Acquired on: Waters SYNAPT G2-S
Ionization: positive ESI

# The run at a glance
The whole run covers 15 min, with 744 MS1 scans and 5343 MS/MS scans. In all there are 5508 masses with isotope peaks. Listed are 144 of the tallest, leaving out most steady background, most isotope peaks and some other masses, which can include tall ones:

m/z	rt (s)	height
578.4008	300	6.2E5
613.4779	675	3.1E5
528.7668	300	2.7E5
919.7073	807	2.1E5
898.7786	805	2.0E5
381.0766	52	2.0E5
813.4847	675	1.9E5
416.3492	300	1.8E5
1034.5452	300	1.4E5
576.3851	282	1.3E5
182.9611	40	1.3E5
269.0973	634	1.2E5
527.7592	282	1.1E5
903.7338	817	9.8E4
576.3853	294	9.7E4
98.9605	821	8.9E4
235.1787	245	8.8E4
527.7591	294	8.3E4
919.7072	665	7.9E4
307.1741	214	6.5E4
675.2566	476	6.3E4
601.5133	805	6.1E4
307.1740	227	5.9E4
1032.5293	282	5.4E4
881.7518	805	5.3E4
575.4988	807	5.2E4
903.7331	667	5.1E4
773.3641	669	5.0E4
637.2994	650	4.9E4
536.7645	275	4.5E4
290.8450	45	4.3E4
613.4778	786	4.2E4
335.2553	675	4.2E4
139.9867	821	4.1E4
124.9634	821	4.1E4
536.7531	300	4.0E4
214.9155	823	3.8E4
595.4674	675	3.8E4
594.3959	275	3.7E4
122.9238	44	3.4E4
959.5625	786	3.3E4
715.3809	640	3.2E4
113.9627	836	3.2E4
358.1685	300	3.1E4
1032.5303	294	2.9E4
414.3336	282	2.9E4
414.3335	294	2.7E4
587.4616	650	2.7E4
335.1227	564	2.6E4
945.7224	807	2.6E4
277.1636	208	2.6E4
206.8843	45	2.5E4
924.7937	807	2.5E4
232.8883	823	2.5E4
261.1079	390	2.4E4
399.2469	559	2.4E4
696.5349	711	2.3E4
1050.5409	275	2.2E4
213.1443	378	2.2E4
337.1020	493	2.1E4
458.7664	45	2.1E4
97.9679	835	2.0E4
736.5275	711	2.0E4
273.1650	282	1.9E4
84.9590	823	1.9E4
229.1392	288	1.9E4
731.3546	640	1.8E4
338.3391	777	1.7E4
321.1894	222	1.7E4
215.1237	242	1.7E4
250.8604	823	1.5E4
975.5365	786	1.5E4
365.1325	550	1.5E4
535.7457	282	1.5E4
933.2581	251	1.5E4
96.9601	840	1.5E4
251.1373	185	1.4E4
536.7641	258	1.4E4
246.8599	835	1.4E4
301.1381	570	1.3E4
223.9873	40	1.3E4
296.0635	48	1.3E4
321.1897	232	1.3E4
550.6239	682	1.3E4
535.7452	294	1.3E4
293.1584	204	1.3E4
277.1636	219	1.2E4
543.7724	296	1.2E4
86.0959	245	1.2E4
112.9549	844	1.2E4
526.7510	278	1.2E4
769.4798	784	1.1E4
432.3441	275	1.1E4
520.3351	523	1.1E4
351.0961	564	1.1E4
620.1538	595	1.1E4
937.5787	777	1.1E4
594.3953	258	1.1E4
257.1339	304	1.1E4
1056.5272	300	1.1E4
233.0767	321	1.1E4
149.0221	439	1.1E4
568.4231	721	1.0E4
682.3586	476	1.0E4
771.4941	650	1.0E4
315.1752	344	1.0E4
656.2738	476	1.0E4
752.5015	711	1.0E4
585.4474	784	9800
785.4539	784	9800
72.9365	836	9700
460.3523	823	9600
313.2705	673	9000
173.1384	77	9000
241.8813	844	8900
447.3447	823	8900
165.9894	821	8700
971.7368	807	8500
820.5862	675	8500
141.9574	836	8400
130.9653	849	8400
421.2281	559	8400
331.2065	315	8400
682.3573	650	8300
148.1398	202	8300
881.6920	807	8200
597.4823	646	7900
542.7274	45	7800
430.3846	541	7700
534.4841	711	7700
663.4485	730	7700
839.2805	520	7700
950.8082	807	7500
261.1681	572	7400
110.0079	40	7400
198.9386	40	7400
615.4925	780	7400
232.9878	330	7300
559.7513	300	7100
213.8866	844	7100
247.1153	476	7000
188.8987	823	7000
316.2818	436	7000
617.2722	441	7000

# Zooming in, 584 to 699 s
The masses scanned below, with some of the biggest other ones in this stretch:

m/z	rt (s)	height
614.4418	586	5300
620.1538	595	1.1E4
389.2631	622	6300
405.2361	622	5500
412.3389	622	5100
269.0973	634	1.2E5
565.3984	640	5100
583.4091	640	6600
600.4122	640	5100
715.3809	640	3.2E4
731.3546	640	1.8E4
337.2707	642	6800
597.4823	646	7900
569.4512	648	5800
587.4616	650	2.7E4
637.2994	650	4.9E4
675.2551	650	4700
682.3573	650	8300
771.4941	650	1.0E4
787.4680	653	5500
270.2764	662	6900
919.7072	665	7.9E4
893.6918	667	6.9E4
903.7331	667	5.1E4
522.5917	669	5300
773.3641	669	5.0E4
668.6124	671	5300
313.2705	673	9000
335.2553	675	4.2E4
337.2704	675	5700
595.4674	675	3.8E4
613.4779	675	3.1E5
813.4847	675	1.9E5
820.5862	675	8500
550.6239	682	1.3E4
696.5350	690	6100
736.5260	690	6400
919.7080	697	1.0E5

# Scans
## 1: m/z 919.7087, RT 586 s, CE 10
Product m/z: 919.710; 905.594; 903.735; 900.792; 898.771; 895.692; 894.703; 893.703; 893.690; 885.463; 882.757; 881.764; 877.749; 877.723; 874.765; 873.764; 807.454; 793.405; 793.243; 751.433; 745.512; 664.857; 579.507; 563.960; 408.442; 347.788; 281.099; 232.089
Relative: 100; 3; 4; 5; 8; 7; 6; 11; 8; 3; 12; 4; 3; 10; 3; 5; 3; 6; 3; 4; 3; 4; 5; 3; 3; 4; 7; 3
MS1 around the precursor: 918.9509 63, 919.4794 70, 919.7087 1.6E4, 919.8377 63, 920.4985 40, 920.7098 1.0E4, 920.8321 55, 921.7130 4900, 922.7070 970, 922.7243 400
Composition C57H100KO6+; not identified further. This ion alone may not settle the call.

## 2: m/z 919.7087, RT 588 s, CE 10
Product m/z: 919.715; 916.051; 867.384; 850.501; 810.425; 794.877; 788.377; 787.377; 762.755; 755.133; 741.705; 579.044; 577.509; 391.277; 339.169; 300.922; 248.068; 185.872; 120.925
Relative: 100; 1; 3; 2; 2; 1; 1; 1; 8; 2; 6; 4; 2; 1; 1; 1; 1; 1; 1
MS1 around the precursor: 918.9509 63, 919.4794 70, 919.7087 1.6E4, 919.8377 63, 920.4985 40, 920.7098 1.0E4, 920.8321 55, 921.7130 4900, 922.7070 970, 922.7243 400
Composition C57H100KO6+; not identified further. This ion alone may not settle the call.

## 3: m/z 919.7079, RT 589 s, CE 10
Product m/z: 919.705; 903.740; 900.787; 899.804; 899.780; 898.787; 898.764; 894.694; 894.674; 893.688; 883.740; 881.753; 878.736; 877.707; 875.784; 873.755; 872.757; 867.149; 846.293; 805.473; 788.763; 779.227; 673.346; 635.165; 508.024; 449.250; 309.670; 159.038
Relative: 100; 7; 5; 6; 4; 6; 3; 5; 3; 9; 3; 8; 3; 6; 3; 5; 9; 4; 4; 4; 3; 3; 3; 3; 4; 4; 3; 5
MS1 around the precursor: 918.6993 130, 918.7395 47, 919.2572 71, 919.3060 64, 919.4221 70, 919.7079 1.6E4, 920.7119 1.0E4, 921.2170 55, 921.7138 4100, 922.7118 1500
Composition C57H100KO6+; not identified further. This ion alone may not settle the call.

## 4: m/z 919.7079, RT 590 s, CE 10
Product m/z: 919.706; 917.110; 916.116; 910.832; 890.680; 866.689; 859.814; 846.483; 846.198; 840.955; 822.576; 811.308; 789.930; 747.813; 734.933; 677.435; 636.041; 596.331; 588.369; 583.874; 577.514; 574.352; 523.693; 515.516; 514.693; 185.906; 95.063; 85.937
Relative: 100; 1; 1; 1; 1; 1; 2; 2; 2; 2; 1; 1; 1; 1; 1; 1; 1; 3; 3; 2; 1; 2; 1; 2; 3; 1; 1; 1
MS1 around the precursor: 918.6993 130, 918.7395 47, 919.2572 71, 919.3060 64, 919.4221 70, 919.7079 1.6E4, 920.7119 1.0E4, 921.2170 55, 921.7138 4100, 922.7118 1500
Composition C57H100KO6+; not identified further. This ion alone may not settle the call.

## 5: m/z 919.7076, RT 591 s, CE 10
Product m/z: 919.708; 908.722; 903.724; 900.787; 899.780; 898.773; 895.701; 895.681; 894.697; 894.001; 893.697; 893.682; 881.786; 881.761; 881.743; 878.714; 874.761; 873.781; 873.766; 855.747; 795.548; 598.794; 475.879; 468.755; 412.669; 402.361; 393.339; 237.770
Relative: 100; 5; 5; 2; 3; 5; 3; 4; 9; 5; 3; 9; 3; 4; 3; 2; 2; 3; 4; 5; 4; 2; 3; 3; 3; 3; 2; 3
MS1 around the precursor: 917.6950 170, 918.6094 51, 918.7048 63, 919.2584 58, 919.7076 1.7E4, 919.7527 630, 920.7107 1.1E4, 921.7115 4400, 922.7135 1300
Composition C57H100KO6+; not identified further. This ion alone may not settle the call.

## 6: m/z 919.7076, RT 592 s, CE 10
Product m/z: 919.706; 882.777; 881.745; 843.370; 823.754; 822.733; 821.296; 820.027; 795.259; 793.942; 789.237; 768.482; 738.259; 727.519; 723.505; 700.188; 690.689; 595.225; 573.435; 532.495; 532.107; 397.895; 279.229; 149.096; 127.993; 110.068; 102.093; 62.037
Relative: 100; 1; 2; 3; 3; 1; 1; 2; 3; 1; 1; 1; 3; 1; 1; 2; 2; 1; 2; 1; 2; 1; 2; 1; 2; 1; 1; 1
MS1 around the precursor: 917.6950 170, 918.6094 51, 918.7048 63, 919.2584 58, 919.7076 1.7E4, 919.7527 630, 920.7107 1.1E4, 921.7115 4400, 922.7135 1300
Composition C57H100KO6+; not identified further. This ion alone may not settle the call.

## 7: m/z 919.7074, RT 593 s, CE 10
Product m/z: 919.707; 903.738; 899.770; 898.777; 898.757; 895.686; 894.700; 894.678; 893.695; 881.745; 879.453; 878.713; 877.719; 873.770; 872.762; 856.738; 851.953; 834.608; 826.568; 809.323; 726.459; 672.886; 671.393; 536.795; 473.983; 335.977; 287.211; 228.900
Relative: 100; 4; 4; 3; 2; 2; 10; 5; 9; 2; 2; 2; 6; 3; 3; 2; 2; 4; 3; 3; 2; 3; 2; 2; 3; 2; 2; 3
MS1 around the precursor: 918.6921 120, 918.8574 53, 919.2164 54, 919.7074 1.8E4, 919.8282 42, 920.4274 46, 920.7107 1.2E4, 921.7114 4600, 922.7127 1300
Composition C57H100KO6+; not identified further. This ion alone may not settle the call.

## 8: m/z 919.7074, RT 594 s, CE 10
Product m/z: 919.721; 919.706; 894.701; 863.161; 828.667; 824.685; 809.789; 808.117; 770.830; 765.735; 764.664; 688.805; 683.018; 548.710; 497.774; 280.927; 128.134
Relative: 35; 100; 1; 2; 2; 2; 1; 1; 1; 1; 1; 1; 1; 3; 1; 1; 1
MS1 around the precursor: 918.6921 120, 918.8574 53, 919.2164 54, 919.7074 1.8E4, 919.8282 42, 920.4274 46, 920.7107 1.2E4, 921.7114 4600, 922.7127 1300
Composition C57H100KO6+; not identified further. This ion alone may not settle the call.

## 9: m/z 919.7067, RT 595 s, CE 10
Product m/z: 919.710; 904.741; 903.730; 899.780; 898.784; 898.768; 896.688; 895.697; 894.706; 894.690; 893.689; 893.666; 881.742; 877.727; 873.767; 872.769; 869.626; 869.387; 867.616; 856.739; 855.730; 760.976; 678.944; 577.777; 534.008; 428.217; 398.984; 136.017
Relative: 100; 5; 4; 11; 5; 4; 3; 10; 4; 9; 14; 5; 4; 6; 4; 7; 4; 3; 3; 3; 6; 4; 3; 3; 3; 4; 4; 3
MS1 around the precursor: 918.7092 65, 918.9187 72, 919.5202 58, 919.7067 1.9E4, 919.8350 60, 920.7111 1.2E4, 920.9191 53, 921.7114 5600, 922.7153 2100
Composition C57H100KO6+; not identified further. This ion alone may not settle the call.

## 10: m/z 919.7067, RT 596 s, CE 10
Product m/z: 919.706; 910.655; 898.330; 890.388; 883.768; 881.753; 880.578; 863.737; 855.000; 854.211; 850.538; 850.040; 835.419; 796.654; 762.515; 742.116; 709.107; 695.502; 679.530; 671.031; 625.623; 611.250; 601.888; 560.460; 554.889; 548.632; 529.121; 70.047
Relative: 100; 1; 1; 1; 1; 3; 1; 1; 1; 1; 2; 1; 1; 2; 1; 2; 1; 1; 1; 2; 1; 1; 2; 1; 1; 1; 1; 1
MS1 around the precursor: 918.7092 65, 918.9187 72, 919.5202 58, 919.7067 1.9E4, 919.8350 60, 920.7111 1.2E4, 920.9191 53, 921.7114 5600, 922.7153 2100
Composition C57H100KO6+; not identified further. This ion alone may not settle the call.

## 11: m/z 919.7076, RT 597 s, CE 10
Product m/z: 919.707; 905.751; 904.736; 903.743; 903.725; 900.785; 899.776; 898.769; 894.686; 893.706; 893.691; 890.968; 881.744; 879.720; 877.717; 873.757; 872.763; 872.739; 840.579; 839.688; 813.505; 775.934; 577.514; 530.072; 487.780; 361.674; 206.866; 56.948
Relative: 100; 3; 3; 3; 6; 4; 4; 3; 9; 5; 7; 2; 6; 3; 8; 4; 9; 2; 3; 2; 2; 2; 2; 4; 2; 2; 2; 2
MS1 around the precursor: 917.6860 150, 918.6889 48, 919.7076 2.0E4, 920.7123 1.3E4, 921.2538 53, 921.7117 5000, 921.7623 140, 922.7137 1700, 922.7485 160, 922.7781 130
Composition C57H100KO6+; not identified further. This ion alone may not settle the call.

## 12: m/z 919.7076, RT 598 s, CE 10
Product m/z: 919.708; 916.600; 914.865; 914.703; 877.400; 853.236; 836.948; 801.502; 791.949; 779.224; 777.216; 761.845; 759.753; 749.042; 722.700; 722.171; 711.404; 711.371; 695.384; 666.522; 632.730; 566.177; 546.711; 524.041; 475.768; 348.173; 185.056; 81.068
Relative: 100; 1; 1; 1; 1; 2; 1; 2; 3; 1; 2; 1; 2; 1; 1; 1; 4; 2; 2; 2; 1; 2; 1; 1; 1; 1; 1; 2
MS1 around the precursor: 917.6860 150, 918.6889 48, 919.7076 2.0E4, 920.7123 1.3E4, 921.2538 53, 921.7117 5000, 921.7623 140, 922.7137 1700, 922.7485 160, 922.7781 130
Composition C57H100KO6+; not identified further. This ion alone may not settle the call.

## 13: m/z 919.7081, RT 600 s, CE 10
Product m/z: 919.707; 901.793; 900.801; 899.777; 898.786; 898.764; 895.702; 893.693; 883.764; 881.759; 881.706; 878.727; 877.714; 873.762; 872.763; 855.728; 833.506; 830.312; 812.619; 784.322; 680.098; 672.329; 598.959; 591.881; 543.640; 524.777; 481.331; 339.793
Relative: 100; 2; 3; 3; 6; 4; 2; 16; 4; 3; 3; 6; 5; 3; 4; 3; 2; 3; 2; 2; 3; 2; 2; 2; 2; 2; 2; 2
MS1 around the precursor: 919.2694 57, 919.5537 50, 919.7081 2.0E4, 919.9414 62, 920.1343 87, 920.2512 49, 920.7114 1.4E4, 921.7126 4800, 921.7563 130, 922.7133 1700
Best ion formula, uncertain: C57H100KO6+. This ion alone may not settle the call.

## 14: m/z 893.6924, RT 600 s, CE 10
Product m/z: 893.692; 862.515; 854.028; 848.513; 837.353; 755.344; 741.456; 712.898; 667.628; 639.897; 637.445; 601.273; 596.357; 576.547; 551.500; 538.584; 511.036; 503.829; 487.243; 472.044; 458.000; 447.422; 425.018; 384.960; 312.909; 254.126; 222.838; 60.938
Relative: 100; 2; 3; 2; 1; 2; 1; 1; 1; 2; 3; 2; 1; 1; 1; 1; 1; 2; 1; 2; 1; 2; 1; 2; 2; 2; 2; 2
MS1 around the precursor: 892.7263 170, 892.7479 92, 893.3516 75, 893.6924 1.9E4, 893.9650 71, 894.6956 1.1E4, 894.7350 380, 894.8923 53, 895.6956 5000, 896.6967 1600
Elutes with scan 5, which has this ion among its fragments, so it may be a piece formed before the scan. Without that clue: Best ion formula, uncertain: C55H98KO6+. This ion alone may not settle the call.

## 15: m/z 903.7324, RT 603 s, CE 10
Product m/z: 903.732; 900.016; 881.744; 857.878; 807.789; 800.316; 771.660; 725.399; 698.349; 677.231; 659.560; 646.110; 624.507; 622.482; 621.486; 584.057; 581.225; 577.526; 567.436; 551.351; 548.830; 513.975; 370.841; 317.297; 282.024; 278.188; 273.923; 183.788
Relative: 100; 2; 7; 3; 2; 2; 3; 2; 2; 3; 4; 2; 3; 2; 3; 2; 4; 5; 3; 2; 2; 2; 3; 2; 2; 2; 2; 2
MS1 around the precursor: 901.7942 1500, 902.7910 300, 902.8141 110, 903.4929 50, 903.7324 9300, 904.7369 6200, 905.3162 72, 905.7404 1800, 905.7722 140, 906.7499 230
Composition C57H100NaO6+; not identified further. This ion alone may not settle the call.

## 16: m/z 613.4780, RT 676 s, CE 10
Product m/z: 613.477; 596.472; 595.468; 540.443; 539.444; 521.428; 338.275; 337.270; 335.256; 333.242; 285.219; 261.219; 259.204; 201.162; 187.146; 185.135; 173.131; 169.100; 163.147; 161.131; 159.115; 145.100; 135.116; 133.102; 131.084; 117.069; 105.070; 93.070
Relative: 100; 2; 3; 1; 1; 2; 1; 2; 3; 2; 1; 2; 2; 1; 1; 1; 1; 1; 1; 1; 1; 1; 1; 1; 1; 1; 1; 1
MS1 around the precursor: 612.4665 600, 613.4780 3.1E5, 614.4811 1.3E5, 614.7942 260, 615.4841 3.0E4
Ion C39H65O5+, likely [M+H]+ of C39H64O5; structure open. Likely class: Glycerolipids.
Peak assignments:
  613.477: precursor
  595.468: C39H63O4+ loss of H2O
  539.444: C36H59O3+ loss of C3H6O2
  335.256: C21H35O3+
  333.242: C21H33O3+
  285.219: C20H29O+
  261.219: C18H29O+
  259.204: C18H27O+
  201.162: C15H21+
  173.131: C13H17+
  169.100: C13H13+
  163.147: C12H19+
  161.131: C12H17+
  135.116: C10H15+
  117.069: C9H9+
  105.070: C8H9+
  93.070: C7H9+

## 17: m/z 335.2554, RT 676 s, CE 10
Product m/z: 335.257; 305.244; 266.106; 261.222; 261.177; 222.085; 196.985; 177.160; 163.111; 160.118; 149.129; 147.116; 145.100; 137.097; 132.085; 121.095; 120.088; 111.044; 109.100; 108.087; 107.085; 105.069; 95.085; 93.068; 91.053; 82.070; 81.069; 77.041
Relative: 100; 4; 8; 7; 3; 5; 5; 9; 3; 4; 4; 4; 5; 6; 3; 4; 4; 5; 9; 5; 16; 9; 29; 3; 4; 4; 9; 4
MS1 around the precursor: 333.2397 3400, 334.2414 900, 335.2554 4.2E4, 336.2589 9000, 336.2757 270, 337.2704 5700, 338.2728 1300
Elutes with scan 16, whose fragments include this mass, so it may be a piece broken off in the ion source. Without that clue: Best ion formula, uncertain: C21H35O3+.
Peak assignments:
  335.257: precursor
  261.222: C18H29O+ loss of C3H6O2
  163.111: C11H15O+
  147.116: C11H15+
  145.100: C11H13+
  111.044: C6H7O2+
  107.085: C8H11+
  105.069: C8H9+
  95.085: C7H11+
  91.053: C7H7+
  81.069: C6H9+
Ranked candidates for C21H34O3 [M+H]+:
  0.05 CC(O)C1CCC2C3CCC4CC(O)CCC4(C)C3CC(=O)C12C
  0.04 COCC1CC2(C)C(CCC3C4CCC(O)C4(C)CCC32)CC1=O
  0.03 CC12CCC(O)CC1CCC1C2CCC2(C)C1CCC21OCCO1
  0.88 other

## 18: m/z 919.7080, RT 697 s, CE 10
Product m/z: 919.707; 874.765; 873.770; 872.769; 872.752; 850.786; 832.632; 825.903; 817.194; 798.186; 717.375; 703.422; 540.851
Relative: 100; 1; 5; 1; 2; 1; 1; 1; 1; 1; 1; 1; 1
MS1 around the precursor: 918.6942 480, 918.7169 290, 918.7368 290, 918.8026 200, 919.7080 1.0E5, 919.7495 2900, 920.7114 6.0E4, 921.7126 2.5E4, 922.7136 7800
Best ion formula, uncertain: C57H100KO6+. This ion alone may not settle the call.

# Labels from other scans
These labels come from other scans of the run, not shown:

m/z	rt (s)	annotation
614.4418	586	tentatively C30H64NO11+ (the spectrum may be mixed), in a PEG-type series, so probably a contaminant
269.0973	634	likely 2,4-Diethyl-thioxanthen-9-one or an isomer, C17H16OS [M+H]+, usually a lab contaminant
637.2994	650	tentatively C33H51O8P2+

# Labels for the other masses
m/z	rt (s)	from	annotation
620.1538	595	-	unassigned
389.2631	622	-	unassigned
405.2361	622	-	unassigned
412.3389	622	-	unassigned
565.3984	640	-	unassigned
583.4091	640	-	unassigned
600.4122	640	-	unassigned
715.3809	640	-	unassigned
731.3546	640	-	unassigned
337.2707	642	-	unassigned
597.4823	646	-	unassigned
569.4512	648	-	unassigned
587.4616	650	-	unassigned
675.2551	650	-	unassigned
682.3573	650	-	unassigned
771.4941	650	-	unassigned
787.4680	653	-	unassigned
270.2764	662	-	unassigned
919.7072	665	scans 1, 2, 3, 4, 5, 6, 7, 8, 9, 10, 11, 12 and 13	probably C57H100KO6+
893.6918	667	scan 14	tentatively C55H98KO6+
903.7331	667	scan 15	probably C57H100NaO6+
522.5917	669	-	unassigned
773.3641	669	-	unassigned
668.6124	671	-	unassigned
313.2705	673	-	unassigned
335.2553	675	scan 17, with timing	C21H35O3+, probably an in-source fragment of the molecule that gives 613.4779 (C39H64O5)
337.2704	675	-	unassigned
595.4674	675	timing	probably [M+H-H2O]+ of the molecule that gives 613.4779 (C39H64O5)
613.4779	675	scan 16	probably C39H64O5 [M+H]+
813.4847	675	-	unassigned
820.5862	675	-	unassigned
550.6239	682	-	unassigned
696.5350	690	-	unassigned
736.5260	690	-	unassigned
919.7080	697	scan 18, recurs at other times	tentatively C57H100KO6+ (perhaps background, or a peak's tail)

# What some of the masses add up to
- At 675 s, 3 masses probably come from one molecule, C39H64O5: 613.4779 [M+H]+, 595.4674 [M+H-H2O]+ and 335.2553 fragment.